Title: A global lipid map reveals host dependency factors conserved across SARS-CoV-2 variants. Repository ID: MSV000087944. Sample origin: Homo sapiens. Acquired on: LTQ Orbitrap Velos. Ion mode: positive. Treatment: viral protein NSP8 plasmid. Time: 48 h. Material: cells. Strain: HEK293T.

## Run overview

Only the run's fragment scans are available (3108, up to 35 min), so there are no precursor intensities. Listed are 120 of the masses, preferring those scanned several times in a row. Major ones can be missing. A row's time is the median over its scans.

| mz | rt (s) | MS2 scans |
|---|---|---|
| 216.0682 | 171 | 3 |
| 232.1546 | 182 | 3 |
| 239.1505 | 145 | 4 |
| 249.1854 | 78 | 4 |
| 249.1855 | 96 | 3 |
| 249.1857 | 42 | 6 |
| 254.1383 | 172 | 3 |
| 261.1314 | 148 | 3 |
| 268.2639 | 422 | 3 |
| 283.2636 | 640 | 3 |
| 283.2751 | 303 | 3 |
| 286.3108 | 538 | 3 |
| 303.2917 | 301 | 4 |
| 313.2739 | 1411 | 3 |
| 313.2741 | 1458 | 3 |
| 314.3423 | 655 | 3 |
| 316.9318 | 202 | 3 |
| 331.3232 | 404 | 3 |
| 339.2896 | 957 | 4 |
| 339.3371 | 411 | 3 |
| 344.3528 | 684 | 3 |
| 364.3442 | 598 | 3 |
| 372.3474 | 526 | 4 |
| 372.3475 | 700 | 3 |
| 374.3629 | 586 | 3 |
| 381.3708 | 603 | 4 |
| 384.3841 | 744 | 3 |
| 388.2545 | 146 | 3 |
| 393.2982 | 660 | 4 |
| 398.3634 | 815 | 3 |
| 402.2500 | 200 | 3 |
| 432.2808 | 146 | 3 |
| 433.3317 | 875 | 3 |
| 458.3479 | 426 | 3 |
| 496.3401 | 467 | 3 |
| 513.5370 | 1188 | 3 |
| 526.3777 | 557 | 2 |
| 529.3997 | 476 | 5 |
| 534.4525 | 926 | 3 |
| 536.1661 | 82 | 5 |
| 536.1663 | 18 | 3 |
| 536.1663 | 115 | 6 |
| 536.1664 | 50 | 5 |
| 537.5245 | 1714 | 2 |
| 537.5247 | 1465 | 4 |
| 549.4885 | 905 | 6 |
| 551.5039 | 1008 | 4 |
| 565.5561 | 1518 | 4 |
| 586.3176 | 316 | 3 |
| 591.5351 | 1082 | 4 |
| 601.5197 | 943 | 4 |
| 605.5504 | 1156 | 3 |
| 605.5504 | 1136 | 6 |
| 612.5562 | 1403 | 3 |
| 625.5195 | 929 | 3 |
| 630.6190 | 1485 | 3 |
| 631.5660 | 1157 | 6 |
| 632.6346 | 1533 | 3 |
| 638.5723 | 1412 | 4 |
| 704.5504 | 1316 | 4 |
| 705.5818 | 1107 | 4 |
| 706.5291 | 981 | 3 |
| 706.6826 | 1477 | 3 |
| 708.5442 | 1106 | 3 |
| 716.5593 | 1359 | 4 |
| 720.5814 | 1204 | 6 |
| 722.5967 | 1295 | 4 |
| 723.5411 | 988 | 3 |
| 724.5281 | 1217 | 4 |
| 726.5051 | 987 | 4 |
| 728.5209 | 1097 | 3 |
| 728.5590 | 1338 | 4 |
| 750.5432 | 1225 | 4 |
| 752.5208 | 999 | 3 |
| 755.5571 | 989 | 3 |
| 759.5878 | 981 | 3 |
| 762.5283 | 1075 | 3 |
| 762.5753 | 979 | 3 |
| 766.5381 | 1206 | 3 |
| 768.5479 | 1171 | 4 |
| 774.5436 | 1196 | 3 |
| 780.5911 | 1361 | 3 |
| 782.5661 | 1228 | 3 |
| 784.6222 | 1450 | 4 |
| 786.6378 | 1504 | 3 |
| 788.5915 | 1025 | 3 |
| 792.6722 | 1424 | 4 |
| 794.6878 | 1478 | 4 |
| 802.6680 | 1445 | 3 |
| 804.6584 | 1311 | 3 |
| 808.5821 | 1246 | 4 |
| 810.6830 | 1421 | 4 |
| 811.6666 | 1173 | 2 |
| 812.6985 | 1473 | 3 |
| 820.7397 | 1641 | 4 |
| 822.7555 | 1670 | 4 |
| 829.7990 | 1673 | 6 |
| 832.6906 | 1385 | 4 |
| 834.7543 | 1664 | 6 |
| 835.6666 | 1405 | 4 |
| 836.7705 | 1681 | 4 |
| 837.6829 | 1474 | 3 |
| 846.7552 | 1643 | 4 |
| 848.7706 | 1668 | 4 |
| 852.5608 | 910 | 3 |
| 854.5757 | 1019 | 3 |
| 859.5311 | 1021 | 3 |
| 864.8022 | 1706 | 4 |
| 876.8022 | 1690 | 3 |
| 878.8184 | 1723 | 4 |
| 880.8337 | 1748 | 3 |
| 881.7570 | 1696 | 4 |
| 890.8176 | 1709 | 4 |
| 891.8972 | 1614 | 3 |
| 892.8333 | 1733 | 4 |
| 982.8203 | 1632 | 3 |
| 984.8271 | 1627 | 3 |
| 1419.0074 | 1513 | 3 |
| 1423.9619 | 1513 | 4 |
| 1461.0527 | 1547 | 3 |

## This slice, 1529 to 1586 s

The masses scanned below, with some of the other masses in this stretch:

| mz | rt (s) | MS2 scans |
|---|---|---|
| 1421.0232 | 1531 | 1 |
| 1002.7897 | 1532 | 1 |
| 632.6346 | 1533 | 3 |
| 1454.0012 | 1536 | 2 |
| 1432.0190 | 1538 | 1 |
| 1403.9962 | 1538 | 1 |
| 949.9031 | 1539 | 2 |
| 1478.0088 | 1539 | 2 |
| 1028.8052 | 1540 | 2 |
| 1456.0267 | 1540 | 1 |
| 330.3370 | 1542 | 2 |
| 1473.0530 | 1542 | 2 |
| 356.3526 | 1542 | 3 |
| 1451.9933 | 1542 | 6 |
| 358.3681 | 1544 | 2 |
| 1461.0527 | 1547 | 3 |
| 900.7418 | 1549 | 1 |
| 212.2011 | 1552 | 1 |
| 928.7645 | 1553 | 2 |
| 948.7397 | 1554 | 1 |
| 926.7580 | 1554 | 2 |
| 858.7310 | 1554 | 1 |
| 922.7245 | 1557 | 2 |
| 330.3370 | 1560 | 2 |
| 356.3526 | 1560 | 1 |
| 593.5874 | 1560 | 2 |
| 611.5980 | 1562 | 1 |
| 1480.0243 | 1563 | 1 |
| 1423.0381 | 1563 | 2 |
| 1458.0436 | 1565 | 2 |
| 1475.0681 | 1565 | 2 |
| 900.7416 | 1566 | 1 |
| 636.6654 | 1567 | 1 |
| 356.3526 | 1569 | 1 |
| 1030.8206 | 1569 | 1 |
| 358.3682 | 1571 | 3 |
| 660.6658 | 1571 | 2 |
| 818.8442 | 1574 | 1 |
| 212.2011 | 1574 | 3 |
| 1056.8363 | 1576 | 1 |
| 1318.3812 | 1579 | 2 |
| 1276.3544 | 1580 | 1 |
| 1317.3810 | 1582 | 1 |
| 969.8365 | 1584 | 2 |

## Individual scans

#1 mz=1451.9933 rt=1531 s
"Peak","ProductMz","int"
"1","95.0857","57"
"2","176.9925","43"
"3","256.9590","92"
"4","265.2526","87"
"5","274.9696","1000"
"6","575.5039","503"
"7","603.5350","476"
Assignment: Likely formula C79H146O17P2 ([M+Na]+, ion C79H146NaO17P2+).

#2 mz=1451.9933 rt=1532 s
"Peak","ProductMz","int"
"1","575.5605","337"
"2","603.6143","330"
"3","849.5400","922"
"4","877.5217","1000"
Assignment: Best ion formula, uncertain: C79H146NaO17P2+. This scan alone may not settle the call. Much of the strong signal is not assigned to this ion.

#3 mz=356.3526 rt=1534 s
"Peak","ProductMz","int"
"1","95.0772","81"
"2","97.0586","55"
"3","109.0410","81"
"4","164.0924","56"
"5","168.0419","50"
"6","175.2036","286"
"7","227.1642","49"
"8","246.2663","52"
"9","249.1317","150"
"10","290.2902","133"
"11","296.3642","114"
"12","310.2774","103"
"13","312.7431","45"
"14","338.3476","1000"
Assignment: Best ion formula, uncertain: C22H46NO2+. Much of the strong signal is not assigned to this ion.

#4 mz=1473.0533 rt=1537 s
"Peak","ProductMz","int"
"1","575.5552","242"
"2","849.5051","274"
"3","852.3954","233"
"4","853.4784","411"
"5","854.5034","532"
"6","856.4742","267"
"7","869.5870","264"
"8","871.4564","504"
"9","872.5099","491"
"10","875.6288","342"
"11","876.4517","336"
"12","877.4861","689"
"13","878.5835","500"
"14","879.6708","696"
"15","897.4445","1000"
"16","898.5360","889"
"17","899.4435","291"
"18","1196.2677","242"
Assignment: Best ion formula, uncertain: C81H152NO17P2+. This scan alone may not settle the call. Much of the strong signal is not assigned to this ion.

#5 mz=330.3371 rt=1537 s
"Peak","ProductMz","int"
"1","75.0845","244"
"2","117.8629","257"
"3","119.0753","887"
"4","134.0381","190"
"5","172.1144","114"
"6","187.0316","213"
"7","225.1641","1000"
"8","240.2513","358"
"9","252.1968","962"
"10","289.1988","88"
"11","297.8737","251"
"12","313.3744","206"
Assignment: Best ion formula, uncertain: C20H44NO2+. Much of the strong signal is not assigned to this ion.

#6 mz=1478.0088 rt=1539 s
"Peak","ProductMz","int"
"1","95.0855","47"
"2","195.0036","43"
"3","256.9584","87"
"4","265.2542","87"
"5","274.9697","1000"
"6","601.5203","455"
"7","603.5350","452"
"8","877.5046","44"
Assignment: A weak lead: CL 72:5, C81H148O17P2, [M+Na]+.

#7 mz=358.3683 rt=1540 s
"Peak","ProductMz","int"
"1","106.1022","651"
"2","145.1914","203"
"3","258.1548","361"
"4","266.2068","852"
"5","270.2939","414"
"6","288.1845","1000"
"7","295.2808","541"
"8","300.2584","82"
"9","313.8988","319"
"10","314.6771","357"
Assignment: Best ion formula, uncertain: C22H48NO2+.

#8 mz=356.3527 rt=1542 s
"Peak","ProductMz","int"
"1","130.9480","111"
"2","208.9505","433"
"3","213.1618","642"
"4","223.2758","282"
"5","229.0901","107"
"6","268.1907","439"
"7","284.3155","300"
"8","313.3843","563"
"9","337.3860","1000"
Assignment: The ion is C22H46NO2+. Much of the strong signal is not assigned to this ion.

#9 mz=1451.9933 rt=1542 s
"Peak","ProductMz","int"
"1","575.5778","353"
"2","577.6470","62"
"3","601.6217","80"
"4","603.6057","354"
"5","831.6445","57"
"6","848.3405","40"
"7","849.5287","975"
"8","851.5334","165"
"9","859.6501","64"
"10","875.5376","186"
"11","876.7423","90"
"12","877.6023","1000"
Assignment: Best ion formula, uncertain: C79H146NaO17P2+. This scan alone may not settle the call. Much of the strong signal is not assigned to this ion.

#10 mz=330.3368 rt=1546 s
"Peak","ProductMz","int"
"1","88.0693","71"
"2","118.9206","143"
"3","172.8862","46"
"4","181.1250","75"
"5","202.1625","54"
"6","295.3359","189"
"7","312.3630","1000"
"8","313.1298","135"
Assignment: Best ion formula, uncertain: C20H44NO2+. Much of the strong signal is not assigned to this ion.

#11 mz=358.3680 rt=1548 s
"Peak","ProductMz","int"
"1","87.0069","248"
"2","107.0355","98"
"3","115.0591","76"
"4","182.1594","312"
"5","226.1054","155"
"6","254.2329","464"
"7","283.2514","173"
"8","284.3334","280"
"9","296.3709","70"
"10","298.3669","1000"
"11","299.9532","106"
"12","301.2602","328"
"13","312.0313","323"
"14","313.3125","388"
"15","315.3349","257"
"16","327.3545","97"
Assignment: Best ion formula, uncertain: C22H48NO2+. Much of the strong signal is not assigned to this ion.

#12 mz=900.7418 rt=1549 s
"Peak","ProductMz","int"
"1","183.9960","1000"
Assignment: Best ion formula, uncertain: C52H103NO8P+.

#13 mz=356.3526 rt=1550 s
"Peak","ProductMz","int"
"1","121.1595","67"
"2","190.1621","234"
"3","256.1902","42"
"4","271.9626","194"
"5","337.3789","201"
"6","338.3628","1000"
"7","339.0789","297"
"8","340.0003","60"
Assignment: Best ion formula, uncertain: C22H46NO2+. Much of the strong signal is not assigned to this ion.

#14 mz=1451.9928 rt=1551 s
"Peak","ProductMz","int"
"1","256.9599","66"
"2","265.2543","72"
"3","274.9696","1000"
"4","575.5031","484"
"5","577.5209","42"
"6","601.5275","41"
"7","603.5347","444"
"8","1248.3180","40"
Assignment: Likely formula C79H146O17P2 ([M+Na]+, ion C79H146NaO17P2+).

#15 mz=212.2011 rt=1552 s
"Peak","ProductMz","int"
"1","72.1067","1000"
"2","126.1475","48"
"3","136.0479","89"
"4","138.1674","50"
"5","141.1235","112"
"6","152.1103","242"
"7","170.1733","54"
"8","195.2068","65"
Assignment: Best ion formula, uncertain: C13H26NO+. This scan alone may not settle the call. Much of the strong signal is not assigned to this ion.

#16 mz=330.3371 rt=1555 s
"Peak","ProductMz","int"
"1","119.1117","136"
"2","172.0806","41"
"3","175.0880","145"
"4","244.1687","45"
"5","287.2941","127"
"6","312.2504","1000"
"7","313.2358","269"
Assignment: The ion is C20H44NO2+. Much of the strong signal is not assigned to this ion.

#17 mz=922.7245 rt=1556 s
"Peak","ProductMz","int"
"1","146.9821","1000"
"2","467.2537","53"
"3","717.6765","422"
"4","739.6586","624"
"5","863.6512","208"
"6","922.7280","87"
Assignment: Precursor loses C3H9N to 863.6512. Probably PC 44:1, C52H102NO8P, as [M+Na]+. This ion alone may not settle the call.

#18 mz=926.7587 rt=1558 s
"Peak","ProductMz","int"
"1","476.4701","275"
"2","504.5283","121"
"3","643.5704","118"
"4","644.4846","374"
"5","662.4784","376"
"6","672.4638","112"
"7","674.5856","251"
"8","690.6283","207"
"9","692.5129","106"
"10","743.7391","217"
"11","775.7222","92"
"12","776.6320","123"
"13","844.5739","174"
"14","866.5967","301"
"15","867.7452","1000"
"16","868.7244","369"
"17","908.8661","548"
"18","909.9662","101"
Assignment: Best ion formula, uncertain: C54H105NO8P+. This ion alone may not settle the call.

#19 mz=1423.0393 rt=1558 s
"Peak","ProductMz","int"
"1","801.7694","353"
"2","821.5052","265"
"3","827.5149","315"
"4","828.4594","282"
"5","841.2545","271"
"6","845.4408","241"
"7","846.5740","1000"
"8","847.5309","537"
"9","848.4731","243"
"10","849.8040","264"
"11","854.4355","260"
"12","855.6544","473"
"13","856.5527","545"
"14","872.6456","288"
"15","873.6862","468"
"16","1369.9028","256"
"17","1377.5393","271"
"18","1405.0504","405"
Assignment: Best ion formula, uncertain: C77H150NO17P2+. Much of the strong signal is not assigned to this ion.

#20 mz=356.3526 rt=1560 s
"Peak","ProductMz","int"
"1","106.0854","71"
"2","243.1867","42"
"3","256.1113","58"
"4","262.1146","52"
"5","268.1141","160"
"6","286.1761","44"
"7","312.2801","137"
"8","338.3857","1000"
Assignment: The ion is C22H46NO2+. Much of the strong signal is not assigned to this ion.

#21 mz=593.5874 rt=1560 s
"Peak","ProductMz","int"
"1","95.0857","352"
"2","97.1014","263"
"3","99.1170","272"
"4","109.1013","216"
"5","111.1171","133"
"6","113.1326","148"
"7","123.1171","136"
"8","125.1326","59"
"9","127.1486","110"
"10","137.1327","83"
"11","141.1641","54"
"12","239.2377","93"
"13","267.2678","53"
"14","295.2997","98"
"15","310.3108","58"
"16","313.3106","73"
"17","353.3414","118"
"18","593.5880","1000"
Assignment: Best ion formula, uncertain: C39H77O3+. This ion alone may not settle the call.

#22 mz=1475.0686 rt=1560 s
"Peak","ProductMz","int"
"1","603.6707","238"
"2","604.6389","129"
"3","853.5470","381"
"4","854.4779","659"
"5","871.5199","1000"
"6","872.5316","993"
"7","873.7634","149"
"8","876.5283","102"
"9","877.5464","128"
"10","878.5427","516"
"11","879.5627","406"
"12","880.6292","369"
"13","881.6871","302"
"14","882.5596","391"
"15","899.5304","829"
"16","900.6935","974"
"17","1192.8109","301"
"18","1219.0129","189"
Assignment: Best ion formula, uncertain: C81H154NO17P2+. Much of the strong signal is not assigned to this ion.

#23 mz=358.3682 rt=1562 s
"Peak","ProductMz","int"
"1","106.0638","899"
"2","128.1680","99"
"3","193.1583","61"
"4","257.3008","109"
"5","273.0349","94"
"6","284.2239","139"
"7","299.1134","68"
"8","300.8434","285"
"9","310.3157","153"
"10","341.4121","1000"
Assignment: Best ion formula, uncertain: C22H48NO2+.

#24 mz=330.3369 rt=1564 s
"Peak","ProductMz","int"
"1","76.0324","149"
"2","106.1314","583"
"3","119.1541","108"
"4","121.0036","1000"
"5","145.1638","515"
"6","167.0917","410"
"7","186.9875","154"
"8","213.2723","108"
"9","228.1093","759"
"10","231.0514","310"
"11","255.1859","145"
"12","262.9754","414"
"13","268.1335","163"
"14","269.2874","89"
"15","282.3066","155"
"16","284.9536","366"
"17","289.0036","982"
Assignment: Best ion formula, uncertain: C20H44NO2+. Much of the strong signal is not assigned to this ion.

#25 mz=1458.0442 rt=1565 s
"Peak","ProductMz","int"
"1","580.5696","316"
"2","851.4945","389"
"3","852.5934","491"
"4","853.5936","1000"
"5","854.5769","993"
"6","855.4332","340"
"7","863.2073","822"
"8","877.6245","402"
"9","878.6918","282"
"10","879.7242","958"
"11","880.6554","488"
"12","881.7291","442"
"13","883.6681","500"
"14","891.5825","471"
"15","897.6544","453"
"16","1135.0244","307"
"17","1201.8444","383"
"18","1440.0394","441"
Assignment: Best ion formula, uncertain: C81H151O17P2+. This ion alone may not settle the call. Much of the strong signal is not assigned to this ion.

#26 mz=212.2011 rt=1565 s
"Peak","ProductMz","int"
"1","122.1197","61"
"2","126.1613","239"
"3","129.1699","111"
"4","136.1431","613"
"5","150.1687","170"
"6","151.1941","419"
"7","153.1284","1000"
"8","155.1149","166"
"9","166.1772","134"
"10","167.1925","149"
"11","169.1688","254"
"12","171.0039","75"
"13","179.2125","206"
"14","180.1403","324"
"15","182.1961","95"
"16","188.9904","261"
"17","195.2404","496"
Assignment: Precursor loses C3H9N to 153.1284. Best ion formula, uncertain: C13H26NO+. Much of the strong signal is not assigned to this ion.

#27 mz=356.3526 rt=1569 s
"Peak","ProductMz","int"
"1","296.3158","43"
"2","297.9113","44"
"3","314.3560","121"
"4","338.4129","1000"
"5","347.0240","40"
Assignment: The ion is C22H46NO2+. Much of the strong signal is not assigned to this ion.

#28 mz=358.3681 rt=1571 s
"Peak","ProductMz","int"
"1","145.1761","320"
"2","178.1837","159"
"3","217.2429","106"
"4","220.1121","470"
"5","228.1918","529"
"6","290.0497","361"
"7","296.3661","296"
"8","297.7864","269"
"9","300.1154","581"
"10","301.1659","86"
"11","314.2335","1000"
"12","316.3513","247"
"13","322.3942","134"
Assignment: Best ion formula, uncertain: C22H48NO2+.

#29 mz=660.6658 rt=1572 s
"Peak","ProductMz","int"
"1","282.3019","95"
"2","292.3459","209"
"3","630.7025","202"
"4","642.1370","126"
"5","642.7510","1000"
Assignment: The ion is C44H86NO2+. This scan alone may not settle the call. Much of the strong signal is not assigned to this ion.

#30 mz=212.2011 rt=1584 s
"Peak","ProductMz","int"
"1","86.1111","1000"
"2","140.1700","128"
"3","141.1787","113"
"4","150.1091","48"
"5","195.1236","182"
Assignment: Best ion formula, uncertain: C13H26NO+. Much of the strong signal is not assigned to this ion.

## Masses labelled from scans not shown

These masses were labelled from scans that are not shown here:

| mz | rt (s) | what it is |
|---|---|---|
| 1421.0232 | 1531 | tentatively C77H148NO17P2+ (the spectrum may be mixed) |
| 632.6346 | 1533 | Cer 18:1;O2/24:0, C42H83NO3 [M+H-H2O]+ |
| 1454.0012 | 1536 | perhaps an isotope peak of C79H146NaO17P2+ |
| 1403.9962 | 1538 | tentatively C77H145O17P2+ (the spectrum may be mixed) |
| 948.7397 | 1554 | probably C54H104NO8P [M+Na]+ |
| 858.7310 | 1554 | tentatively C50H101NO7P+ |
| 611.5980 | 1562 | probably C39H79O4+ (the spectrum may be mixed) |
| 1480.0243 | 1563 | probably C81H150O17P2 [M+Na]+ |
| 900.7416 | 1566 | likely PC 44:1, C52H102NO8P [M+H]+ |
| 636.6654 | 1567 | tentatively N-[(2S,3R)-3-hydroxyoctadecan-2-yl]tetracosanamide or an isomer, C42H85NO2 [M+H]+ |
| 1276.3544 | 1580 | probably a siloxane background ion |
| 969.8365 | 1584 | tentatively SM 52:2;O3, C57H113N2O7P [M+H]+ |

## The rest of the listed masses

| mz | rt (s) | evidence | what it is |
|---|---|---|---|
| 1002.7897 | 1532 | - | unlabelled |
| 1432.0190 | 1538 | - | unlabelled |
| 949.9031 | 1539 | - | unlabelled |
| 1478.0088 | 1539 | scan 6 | tentatively CL 72:5, C81H148O17P2 [M+Na]+ |
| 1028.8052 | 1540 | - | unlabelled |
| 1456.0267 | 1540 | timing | probably [M+H]+ of the molecule that gives 1478.0088 (tentatively CL 72:5) |
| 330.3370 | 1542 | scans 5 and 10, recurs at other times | tentatively C20H44NO2+ (the spectrum may be mixed) (perhaps background, or a peak's tail) |
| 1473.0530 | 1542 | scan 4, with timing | probably [M+NH4]+ of the molecule that gives 1478.0088 (tentatively CL 72:5) |
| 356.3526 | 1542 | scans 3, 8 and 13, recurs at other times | tentatively C22H46NO2+ (the spectrum may be mixed) (perhaps background, or a peak's tail) |
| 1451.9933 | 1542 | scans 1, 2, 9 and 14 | probably C79H146O17P2 [M+Na]+ |
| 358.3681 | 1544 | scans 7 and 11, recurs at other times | tentatively C22H48NO2+ (perhaps background, or a peak's tail) |
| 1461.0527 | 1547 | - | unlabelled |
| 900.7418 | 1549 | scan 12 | tentatively C52H103NO8P+ |
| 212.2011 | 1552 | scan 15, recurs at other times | tentatively C13H26NO+ (the spectrum may be mixed) (perhaps background, or a peak's tail) |
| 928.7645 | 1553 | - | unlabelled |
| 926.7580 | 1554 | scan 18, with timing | probably [M+H]+ of the molecule that gives 948.7397 (C54H104NO8P) |
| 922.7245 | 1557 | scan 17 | likely PC 44:1, C52H102NO8P [M+Na]+ |
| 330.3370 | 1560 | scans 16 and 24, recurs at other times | probably C20H44NO2+ (the spectrum may be mixed) (perhaps background, or a peak's tail) |
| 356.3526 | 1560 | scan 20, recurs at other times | probably C22H46NO2+ (the spectrum may be mixed) (perhaps background, or a peak's tail) |
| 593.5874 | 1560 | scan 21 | tentatively C39H77O3+ |
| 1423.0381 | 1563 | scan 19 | tentatively C77H150NO17P2+ (the spectrum may be mixed) |
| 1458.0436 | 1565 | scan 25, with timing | probably [M+H]+ of the molecule that gives 1480.0243 (C81H150O17P2) |
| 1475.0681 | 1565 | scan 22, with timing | probably [M+NH4]+ of the molecule that gives 1480.0243 (C81H150O17P2) |
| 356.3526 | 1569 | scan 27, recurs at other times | probably C22H46NO2+ (the spectrum may be mixed) (perhaps background, or a peak's tail) |
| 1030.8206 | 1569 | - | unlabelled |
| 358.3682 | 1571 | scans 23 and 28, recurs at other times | tentatively C22H48NO2+ (perhaps background, or a peak's tail) |
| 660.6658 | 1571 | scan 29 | probably C44H86NO2+ (the spectrum may be mixed) |
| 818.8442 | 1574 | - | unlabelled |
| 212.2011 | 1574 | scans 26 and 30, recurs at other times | tentatively C13H26NO+ (the spectrum may be mixed) (perhaps background, or a peak's tail) |
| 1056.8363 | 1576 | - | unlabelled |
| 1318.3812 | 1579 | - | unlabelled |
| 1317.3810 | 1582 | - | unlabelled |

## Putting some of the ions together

- At 1539 s, 3 masses probably come from one molecule, tentatively CL 72:5 (C81H148O17P2): 1478.0088 [M+Na]+, 1456.0267 [M+H]+ and 1473.0530 [M+NH4]+.
- At 1554 s, 2 masses probably come from one molecule, C54H104NO8P: 948.7397 [M+Na]+ and 926.7580 [M+H]+.
- At 1563 s, 3 masses probably come from one molecule, C81H150O17P2: 1480.0243 [M+Na]+, 1458.0436 [M+H]+ and 1475.0681 [M+NH4]+.